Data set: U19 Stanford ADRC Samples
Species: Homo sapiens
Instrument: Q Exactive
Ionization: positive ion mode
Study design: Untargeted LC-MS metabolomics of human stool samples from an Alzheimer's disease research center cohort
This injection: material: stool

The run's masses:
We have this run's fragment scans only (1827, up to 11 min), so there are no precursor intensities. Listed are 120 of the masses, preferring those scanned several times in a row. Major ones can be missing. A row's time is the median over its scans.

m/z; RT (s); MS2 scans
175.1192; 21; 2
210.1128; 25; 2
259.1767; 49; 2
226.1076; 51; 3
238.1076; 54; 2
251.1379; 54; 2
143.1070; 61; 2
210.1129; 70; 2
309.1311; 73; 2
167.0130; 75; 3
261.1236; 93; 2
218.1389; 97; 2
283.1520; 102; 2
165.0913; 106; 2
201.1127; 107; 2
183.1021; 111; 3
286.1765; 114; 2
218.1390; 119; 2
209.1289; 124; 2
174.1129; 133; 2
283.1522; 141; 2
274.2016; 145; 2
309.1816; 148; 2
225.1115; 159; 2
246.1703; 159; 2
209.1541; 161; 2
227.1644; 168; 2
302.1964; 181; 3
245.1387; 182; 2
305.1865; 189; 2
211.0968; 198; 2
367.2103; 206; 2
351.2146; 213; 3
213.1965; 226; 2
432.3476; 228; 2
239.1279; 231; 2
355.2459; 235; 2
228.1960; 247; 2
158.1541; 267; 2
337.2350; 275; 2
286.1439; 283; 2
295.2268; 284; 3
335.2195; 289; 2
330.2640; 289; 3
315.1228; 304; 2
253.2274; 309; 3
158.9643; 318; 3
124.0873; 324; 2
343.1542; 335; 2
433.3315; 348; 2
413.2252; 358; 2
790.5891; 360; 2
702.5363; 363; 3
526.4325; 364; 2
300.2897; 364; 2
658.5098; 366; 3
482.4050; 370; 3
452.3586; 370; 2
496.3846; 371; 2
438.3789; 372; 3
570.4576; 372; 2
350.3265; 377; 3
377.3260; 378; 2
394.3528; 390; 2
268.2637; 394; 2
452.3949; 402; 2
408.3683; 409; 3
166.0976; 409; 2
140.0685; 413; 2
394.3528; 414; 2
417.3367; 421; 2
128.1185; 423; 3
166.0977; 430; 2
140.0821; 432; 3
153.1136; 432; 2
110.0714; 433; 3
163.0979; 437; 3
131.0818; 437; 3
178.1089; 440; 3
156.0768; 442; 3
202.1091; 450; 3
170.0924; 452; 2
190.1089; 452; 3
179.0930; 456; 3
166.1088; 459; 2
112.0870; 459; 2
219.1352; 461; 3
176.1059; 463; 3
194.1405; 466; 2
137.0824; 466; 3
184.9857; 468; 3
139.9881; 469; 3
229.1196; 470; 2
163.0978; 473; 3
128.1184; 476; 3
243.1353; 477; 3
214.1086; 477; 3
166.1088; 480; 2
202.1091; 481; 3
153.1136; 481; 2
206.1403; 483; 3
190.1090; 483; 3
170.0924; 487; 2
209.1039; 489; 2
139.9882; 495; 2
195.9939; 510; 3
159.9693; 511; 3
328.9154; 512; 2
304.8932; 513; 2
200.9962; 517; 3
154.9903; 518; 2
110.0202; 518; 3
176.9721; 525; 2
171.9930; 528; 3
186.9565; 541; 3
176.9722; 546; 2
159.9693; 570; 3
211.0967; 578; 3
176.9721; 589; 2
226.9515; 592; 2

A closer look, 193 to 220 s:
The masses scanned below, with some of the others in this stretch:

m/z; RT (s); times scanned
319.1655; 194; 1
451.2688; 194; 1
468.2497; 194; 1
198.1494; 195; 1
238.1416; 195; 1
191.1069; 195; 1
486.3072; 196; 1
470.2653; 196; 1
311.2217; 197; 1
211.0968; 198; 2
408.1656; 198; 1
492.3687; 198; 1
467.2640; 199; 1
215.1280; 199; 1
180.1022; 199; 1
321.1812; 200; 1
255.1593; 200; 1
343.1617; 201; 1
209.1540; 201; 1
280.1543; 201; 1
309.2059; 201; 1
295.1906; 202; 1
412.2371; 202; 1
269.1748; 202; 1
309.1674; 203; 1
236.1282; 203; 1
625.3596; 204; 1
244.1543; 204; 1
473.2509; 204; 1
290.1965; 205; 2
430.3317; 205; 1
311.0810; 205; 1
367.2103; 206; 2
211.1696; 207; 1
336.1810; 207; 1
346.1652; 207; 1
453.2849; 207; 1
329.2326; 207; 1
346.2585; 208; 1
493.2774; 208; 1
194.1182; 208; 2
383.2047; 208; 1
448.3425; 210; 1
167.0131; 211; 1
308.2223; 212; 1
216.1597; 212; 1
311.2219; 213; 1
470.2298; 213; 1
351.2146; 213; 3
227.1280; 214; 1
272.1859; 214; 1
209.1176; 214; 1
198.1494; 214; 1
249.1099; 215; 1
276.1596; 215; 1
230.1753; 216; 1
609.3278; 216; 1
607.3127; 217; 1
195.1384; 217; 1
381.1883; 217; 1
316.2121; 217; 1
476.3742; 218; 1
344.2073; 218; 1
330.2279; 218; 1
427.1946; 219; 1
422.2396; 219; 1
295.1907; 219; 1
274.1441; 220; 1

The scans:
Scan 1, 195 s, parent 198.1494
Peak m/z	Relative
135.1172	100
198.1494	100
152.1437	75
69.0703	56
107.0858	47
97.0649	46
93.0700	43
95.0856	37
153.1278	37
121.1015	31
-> Ion formula probably C11H20NO2+.
Assigned peaks:
  69.0703: C5H9+
  93.0700: C7H9+
  95.0856: C7H11+
  97.0649: C6H9O+
  107.0858: C8H11+ (C3H9NO2 lost)
  121.1015: C9H13+ (C2H7NO2 lost)
  135.1172: C10H15+ (CH5NO2 lost)
  152.1437: C10H18N+ (CH2O2 lost)
  153.1278: C10H17O+ (CH3NO lost)
  198.1494: precursor

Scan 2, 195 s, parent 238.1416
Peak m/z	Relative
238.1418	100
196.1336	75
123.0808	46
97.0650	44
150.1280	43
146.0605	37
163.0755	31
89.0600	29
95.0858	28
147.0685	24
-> Ion formula C11H21NNaO3+; adduct and structure open. Another ion of the same compound would help confirm this.
Assigned peaks:
  95.0858: C7H11+
  97.0650: C6H9O+
  123.0808: C8H11O+
  150.1280: C10H16N+
  196.1336: C11H18NO2+
  238.1418: precursor

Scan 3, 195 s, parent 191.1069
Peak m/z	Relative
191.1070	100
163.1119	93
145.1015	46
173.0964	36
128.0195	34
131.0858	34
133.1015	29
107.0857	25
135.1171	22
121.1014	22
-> Ion formula C12H15O2+; adduct and structure open.
Assigned peaks:
  107.0857: C8H11+ (C4H4O2 lost)
  121.1014: C9H13+ (C3H2O2 lost)
  131.0858: C10H11+ (C2H4O2 lost)
  133.1015: C10H13+ (C2H2O2 lost)
  135.1171: C10H15+ (C2O2 lost)
  145.1015: C11H13+ (CH2O2 lost)
  163.1119: C11H15O+ (CO lost)
  173.0964: C12H13O+ (H2O lost)
  191.1070: precursor

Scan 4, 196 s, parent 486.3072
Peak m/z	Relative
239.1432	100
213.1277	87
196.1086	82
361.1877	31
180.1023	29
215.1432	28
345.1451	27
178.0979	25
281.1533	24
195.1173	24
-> Ion formula C25H44NO8+; adduct and structure open.
Assigned peaks:
  180.1023: C10H14NO2+
  195.1173: C15H15+
  213.1277: C15H17O+
  215.1432: C15H19O+
  239.1432: C17H19O+
  361.1877: C17H29O8+

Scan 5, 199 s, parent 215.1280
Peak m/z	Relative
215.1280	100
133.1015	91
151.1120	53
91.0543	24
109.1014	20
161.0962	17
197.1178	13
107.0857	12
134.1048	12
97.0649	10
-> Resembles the [M+H]+ spectrum of Dodecanedioic acid (O=C(O)CCCCCCCCCCC(=O)O, m/z 231.1591); the precursor differs by -CH4. (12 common, 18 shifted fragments) Likely C11H18O4, observed as [M+H]+. The link is tentative.
Assigned peaks:
  91.0543: C7H7+
  97.0649: C6H9O+
  107.0857: C8H11+
  109.1014: C8H13+
  133.1015: C10H13+
  151.1120: C10H15O+ (CH2O2 + H2O lost)
  161.0962: C11H13O+ (3 H2O lost)
  197.1178: C11H17O3+ (H2O lost)
  215.1280: precursor

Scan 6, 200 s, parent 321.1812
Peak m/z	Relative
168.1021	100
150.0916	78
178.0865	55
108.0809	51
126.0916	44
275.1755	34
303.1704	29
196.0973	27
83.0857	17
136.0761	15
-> Ion formula C17H25N2O4+; adduct and structure open.
Assigned peaks:
  83.0857: C6H11+
  108.0809: C7H10N+
  126.0916: C7H12NO+
  136.0761: C8H10NO+
  150.0916: C9H12NO+
  168.1021: C9H14NO2+
  178.0865: C10H12NO2+
  196.0973: C10H14NO3+
  275.1755: C16H23N2O2+ (CH2O2 lost)
  303.1704: C17H23N2O3+ (H2O lost)

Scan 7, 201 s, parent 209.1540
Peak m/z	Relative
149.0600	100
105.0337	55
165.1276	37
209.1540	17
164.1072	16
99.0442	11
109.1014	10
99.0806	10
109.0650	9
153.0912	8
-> Likely formula C13H20O2 ([M+H]+, ion C13H21O2+).

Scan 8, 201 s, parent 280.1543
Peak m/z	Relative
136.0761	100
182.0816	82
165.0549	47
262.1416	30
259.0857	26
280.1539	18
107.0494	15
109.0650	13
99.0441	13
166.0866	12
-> Ion formula C15H22NO4+; adduct and structure open.
Assigned peaks:
  99.0441: C5H7O2+
  107.0494: C7H7O+
  109.0650: C7H9O+
  136.0761: C8H10NO+
  165.0549: C9H9O3+
  166.0866: C9H12NO2+
  182.0816: C9H12NO3+ (C6H10O lost)
  280.1539: precursor

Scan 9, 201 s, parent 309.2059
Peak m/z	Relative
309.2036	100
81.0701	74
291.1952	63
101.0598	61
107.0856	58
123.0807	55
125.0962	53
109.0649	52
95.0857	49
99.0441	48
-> Ion formula C18H29O4+; adduct and structure open.
Assigned peaks:
  81.0701: C6H9+
  95.0857: C7H11+
  99.0441: C5H7O2+
  101.0598: C5H9O2+
  107.0856: C8H11+
  109.0649: C7H9O+
  123.0807: C8H11O+
  125.0962: C8H13O+
  291.1952: C18H27O3+ (H2O lost)
  309.2036: precursor

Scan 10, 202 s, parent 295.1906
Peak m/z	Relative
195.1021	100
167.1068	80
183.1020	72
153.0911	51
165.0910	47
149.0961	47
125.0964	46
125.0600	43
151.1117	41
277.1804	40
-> Ion formula C17H27O4+; adduct and structure open.
Assigned peaks:
  125.0600: C7H9O2+
  125.0964: C8H13O+
  149.0961: C10H13O+
  151.1117: C10H15O+
  153.0911: C9H13O2+
  165.0910: C10H13O2+
  167.1068: C10H15O2+
  183.1020: C10H15O3+
  195.1021: C11H15O3+
  277.1804: C17H25O3+ (H2O lost)

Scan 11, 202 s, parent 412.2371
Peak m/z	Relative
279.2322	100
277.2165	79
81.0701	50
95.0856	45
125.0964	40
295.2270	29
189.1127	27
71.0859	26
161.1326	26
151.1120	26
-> Likely formula C18H34O7S ([M+NH4]+, ion C18H38NO7S+).
Assigned peaks:
  71.0859: C5H11+
  81.0701: C6H9+
  95.0856: C7H11+
  125.0964: C8H13O+
  151.1120: C10H15O+
  161.1326: C12H17+
  189.1127: C9H17O4+

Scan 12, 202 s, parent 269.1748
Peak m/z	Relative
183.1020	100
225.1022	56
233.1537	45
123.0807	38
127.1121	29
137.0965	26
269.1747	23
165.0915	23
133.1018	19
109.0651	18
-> Ion formula C15H25O4+; adduct and structure open.
Assigned peaks:
  109.0651: C7H9O+
  123.0807: C8H11O+
  127.1121: C8H15O+
  133.1018: C10H13+
  137.0965: C9H13O+
  165.0915: C10H13O2+
  183.1020: C10H15O3+ (C5H10O lost)
  233.1537: C15H21O2+ (2 H2O lost)
  269.1747: precursor

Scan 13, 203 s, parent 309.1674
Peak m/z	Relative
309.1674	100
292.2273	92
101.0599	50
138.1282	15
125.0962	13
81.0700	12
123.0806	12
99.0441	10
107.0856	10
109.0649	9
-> Ion formula probably C15H26NaO5+. The call may need more than this one scan.
Assigned peaks:
  81.0700: C6H9+
  99.0441: C5H7O2+
  101.0599: C5H9O2+
  107.0856: C8H11+
  109.0649: C7H9O+
  123.0806: C8H11O+
  125.0962: C8H13O+
  309.1674: precursor

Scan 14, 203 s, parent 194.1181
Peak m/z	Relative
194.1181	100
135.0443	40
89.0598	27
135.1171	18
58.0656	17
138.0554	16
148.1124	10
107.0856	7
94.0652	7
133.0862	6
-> Ion formula C11H16NO2+; adduct and structure open. Possibly formed in the source.
Assigned peaks:
  58.0656: C3H8N+
  94.0652: C6H8N+
  107.0856: C8H11+ (C3H5NO2 lost)
  135.0443: C8H7O2+ (C3H9N lost)
  135.1171: C10H15+ (CHNO2 lost)
  138.0554: C7H8NO2+ (C4H8 lost)
  148.1124: C10H14N+ (CH2O2 lost)
  194.1181: precursor

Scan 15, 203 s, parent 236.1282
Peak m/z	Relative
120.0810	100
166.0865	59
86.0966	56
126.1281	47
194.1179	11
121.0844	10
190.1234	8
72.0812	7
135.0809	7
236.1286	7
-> [M+H]+ of C13H17NO3, probably Phe-C4:0, CCCC(=O)NC(Cc1ccccc1)C(=O)O. Likely class: Carboxylic acids and derivatives.
Assigned peaks:
  72.0812: C4H10N+
  86.0966: C5H12N+
  120.0810: C8H10N+ phenylalanine immonium
  135.0809: C9H11O+
  166.0865: C9H12NO2+ (piece *NC(Cc1ccccc1)C(=O)O)
  190.1234: C12H16NO+ (CH2O2 lost)
  194.1179: C11H16NO2+ (C2H2O lost)
  236.1286: precursor
Chance of each structure for C13H17NO3 [M+H]+:
  Phe-C4:0, CCCC(=O)NC(Cc1ccccc1)C(=O)O (71%)
  2-(2-methylpropanoylamino)-3-phenylpropanoic acid, CC(C)C(=O)NC(Cc1ccccc1)C(=O)O (5%)
  not listed (24%)

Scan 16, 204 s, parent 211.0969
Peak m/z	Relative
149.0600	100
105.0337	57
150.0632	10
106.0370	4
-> Tentatively 2-(2-Hydroxyethoxy)ethyl benzoate, O=C(OCCOCCO)c1ccccc1 or a related isomer (C11H14O4, [M+H]+). Likely class: Benzene and substituted derivatives.
Assigned peaks:
  105.0337: C7H5O+
  149.0600: C9H9O2+ (C2H6O2 lost)
Chance of each structure for C11H14O4 [M+H]+:
  2-(2-Hydroxyethoxy)ethyl benzoate, O=C(OCCOCCO)c1ccccc1 (44%)
  not listed (56%)

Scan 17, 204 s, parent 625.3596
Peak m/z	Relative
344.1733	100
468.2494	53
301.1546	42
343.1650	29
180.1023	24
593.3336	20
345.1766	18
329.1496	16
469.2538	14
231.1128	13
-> Likely formula C34H48N4O7 ([M+H]+, ion C34H49N4O7+). Likely class: Tetrapyrroles and derivatives.
Assigned peaks:
  180.1023: C10H14NO2+
  231.1128: C13H15N2O2+
  301.1546: C17H21N2O3+
  329.1496: C18H21N2O4+
  343.1650: C19H23N2O4+
  344.1733: C19H24N2O4+•
  468.2494: C26H34N3O5+
  593.3336: C33H45N4O6+ (CH4O lost)

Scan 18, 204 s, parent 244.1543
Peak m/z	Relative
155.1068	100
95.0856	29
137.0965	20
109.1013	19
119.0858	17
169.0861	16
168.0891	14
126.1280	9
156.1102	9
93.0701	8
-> Ion formula C12H22NO4+; adduct and structure open.
Assigned peaks:
  93.0701: C7H9+
  95.0856: C7H11+
  109.1013: C8H13+
  119.0858: C9H11+
  137.0965: C9H13O+
  155.1068: C9H15O2+ (C3H7NO2 lost)
  169.0861: C9H13O3+ (C3H9NO lost)

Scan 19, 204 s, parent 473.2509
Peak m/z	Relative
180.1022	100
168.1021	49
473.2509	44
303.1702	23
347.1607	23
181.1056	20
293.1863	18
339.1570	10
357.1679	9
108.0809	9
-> Ion formula probably C25H38NaO7+. Another ion of the same compound would help confirm this. Some main peaks are unassigned, so the spectrum may be mixed.

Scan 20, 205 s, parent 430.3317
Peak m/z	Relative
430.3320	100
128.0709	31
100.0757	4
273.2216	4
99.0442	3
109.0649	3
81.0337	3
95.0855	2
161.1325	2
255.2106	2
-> Likely formula C27H43NO3 ([M+H]+, ion C27H44NO3+).
Assigned peaks:
  81.0337: C5H5O+
  95.0855: C7H11+
  99.0442: C5H7O2+
  100.0757: C5H10NO+
  109.0649: C7H9O+
  128.0709: C6H10NO2+
  161.1325: C12H17+
  255.2106: C19H27+
  273.2216: C19H29O+
  430.3320: precursor

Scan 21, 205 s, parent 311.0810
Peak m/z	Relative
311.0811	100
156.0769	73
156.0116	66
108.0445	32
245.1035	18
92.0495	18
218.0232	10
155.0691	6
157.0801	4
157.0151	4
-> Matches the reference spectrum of Sulfadimethoxine. Formula C12H14N4O4S, ion [M+H]+, structure c1(OC)cc(NS(=O)(=O)c2ccc(N)cc2)nc(OC)n1. The spectrum does not separate it from Sulfadoxine (COc1ncnc(NS(=O)(=O)c2ccc(N)cc2)c1OC).
Assigned peaks:
  92.0495: C6H6N+
  108.0445: C6H6NO+
  156.0116: C6H6NO2S+
  156.0769: C6H10N3O2+
  218.0232: C6H8N3O4S+ (C6H7N lost)
  245.1035: C12H13N4O2+ (H2O2S lost)
  311.0811: precursor

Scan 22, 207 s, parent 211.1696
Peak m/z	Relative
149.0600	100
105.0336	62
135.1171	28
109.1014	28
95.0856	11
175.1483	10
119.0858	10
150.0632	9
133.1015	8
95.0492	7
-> Likely formula C13H22O2 ([M+H]+, ion C13H23O2+).

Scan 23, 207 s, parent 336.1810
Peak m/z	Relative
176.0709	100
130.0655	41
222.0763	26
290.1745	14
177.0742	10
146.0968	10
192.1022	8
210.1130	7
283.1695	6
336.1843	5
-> Likely formula C18H25NO5 ([M+H]+, ion C18H26NO5+). Likely class: Carboxylic acids and derivatives.
Assigned peaks:
  130.0655: C9H8N+
  146.0968: C10H12N+
  176.0709: C10H10NO2+
  192.1022: C11H14NO2+
  210.1130: C11H16NO3+
  222.0763: C11H12NO4+
  290.1745: C17H24NO3+ (CH2O2 lost)
  336.1843: precursor
Chance of each structure for C18H25NO5 [M+H]+:
  CCCCCC(=O)CC(NC(Cc1ccccc1)C(=O)O)C(=O)O (in silico) (17%)
  not listed (83%)

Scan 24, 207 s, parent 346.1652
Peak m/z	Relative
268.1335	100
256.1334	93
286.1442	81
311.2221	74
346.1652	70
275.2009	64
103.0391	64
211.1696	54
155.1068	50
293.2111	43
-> Ion formula C19H24NO5+; adduct and structure open.
Assigned peaks:
  103.0391: C4H7O3+
  155.1068: C9H15O2+
  256.1334: C16H18NO2+ (C3H6O3 lost)
  268.1335: C17H18NO2+ (C2H6O3 lost)
  286.1442: C17H20NO3+ (C2H4O2 lost)
  346.1652: precursor

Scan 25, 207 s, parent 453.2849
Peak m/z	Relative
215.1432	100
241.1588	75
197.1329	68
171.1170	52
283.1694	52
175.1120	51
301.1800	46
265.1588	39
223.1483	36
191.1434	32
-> Likely formula C25H40O7 ([M+H]+, ion C25H41O7+).
Assigned peaks:
  171.1170: C13H15+
  175.1120: C12H15O+
  191.1434: C13H19O+
  197.1329: C15H17+
  215.1432: C15H19O+
  223.1483: C17H19+
  241.1588: C17H21O+
Chance of each structure for C25H40O7 [M+H]+:
  CCC(C)(C)C(=O)OC1CC(C)C(O)C2=CC(O)C(C)C(CCC3CC(O)CC(=O)O3)C21 (9%)
  CCC(C)(C)C(=O)OC1CC(CO)C=C2C=CC(C)C(CCC(O)CC(O)CC(=O)O)C21 (7%)
  not listed (84%)

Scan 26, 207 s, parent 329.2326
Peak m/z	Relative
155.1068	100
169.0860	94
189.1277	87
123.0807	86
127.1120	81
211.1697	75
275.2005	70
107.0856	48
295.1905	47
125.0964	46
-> Likely formula C18H32O5 ([M+H]+, ion C18H33O5+).
Assigned peaks:
  107.0856: C8H11+
  123.0807: C8H11O+
  125.0964: C8H13O+
  127.1120: C8H15O+
  155.1068: C9H15O2+
  169.0860: C9H13O3+
  211.1697: C13H23O2+
  275.2005: C18H27O2+ (3 H2O lost)
  295.1905: C17H27O4+

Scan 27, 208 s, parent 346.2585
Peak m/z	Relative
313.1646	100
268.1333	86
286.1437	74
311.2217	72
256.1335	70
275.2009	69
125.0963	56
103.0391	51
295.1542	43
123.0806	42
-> Likely formula C18H32O5 ([M+NH4]+, ion C18H36NO5+). A better scan would help confirm this.
Assigned peaks:
  103.0391: C4H7O3+
  123.0806: C8H11O+
  125.0963: C8H13O+
  275.2009: C18H27O2+
  311.2217: C18H31O4+ (H2O + NH3 lost)

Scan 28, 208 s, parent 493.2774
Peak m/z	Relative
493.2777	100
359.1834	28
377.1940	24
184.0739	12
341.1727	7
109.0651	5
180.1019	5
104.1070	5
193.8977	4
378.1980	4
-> Low-mass fragments fit 109.0651 C7H9O+, 104.1070 C5H14NO+. Possible markers: 104.1070 (choline). No formula scored well. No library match.

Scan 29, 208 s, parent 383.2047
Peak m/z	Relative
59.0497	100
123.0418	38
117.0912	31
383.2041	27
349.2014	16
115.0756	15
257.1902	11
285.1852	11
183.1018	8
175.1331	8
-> Likely formula C18H32O7 ([M+Na]+, ion C18H32NaO7+). Another ion of the same compound would help confirm this.
Assigned peaks:
  59.0497: C3H7O+
  115.0756: C6H11O2+
  117.0912: C6H13O2+
  123.0418: C5H8NaO2+
  175.1331: C9H19O3+
  183.1018: C10H15O3+
  383.2041: precursor

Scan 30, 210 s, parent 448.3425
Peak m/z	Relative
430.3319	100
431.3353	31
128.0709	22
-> Ion formula C27H46NO4+; adduct and structure open. Likely class: Steroids and steroid derivatives.
Assigned peaks:
  128.0709: C6H10NO2+
  430.3319: C27H44NO3+ (H2O lost)

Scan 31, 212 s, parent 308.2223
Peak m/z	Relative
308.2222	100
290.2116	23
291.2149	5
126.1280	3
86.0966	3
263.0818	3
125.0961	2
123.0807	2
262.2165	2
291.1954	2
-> Ion formula C18H30NO3+; adduct and structure open.
Assigned peaks:
  86.0966: C5H12N+
  123.0807: C8H11O+
  125.0961: C8H13O+
  126.1280: C8H16N+
  262.2165: C17H28NO+ (CH2O2 lost)
  290.2116: C18H28NO2+ (H2O lost)
  291.1954: C18H27O3+ (NH3 lost)
  308.2222: precursor

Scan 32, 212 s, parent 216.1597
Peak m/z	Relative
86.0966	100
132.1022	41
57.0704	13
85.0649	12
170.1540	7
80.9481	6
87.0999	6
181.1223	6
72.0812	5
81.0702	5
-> Likely formula C11H21NO3 ([M+H]+, ion C11H22NO3+).
Assigned peaks:
  57.0704: C4H9+
  72.0812: C4H10N+
  81.0702: C6H9+
  85.0649: C5H9O+
  86.0966: C5H12N+
  132.1022: C6H14NO2+ (C5H8O lost)
  170.1540: C10H20NO+ (CH2O2 lost)
  181.1223: C11H17O2+ (H2O + NH3 lost)

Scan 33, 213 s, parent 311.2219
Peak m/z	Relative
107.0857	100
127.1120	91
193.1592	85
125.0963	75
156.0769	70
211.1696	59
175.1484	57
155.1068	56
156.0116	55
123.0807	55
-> Ion formula C18H31O4+; adduct and structure open.
Assigned peaks:
  107.0857: C8H11+
  123.0807: C8H11O+
  125.0963: C8H13O+
  127.1120: C8H15O+
  155.1068: C9H15O2+
  175.1484: C13H19+
  193.1592: C13H21O+
  211.1696: C13H23O2+

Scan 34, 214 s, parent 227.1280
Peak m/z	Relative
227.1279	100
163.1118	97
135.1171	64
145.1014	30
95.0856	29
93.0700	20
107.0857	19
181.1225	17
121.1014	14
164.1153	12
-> Ion formula C12H19O4+; adduct and structure open.
Assigned peaks:
  93.0700: C7H9+
  95.0856: C7H11+
  107.0857: C8H11+
  121.1014: C9H13+
  135.1171: C10H15+ (C2H4O4 lost)
  145.1014: C11H13+
  163.1118: C11H15O+ (CH2O2 + H2O lost)
  181.1225: C11H17O2+ (CH2O2 lost)
  227.1279: precursor

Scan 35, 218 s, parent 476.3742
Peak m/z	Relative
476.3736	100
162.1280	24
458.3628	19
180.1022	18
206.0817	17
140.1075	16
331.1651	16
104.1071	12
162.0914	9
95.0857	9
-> Ion formula probably C29H50NO4+.
Assigned peaks:
  95.0857: C7H11+
  104.1071: C5H14NO+
  140.1075: C8H14NO+
  162.0914: C10H12NO+
  162.1280: C11H16N+
  180.1022: C10H14NO2+
  206.0817: C11H12NO3+
  458.3628: C29H48NO3+ (H2O lost)
  476.3736: precursor

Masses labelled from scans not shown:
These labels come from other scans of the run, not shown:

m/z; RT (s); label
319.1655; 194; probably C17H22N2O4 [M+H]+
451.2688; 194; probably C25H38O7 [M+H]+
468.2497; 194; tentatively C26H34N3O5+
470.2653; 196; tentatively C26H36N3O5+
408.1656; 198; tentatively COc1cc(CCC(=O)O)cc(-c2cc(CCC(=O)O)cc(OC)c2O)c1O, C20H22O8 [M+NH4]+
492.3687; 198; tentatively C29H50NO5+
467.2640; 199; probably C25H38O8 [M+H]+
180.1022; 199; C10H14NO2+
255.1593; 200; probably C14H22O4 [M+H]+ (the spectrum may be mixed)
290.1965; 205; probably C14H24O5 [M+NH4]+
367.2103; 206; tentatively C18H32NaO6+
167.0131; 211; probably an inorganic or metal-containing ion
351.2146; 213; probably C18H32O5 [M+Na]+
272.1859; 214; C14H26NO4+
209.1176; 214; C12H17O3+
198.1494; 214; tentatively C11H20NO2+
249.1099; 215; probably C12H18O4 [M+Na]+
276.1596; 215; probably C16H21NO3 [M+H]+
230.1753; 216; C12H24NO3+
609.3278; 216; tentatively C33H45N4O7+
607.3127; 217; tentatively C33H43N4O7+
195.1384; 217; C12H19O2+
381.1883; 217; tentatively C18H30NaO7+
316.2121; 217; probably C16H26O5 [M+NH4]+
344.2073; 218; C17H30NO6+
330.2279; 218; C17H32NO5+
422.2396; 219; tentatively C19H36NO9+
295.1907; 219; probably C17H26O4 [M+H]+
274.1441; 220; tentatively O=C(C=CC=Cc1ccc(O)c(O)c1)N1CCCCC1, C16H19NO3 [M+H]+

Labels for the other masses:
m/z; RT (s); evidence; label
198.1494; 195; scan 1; tentatively C11H20NO2+
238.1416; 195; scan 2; probably C11H21NNaO3+
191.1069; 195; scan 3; C12H15O2+
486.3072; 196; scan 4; C25H44NO8+
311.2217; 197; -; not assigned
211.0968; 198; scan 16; tentatively 2-(2-Hydroxyethoxy)ethyl benzoate or an isomer, C11H14O4 [M+H]+, usually a lab contaminant
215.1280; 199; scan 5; probably C11H18O4 [M+H]+
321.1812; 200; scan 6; C17H25N2O4+
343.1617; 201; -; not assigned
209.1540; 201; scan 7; probably C13H20O2 [M+H]+
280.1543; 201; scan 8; C15H22NO4+
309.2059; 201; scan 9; C18H29O4+
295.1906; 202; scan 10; C17H27O4+
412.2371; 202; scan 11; probably C18H34O7S [M+NH4]+
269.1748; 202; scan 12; C15H25O4+
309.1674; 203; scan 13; tentatively C15H26NaO5+
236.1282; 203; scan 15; likely Phe-C4:0, C13H17NO3 [M+H]+
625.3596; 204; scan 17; probably C34H48N4O7 [M+H]+
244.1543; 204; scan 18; C12H22NO4+
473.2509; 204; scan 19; tentatively C25H38NaO7+ (the spectrum may be mixed)
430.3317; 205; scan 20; probably C27H43NO3 [M+H]+
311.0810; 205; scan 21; putatively Sulfadimethoxine or an isomer, C12H14N4O4S [M+H]+, often an added standard
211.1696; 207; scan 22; probably C13H22O2 [M+H]+
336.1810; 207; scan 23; probably C18H25NO5 [M+H]+
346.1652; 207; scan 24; C19H24NO5+
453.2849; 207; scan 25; probably C25H40O7 [M+H]+
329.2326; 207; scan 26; probably C18H32O5 [M+H]+
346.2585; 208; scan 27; probably C18H32O5 [M+NH4]+
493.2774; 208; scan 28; not assigned
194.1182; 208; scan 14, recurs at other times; C11H16NO2+ (perhaps background, or a peak's tail)
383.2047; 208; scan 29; probably C18H32O7 [M+Na]+
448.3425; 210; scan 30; C27H46NO4+
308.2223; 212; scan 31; C18H30NO3+
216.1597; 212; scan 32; probably C11H21NO3 [M+H]+
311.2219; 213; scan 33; C18H31O4+
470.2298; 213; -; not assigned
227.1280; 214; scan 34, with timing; probably [M+H]+ of the molecule that gives 249.1099 (C12H18O4)
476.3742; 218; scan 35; tentatively C29H50NO4+
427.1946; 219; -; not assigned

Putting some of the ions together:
- At 215 s, 2 masses probably come from one molecule, C12H18O4: 249.1099 [M+Na]+ and 227.1280 [M+H]+.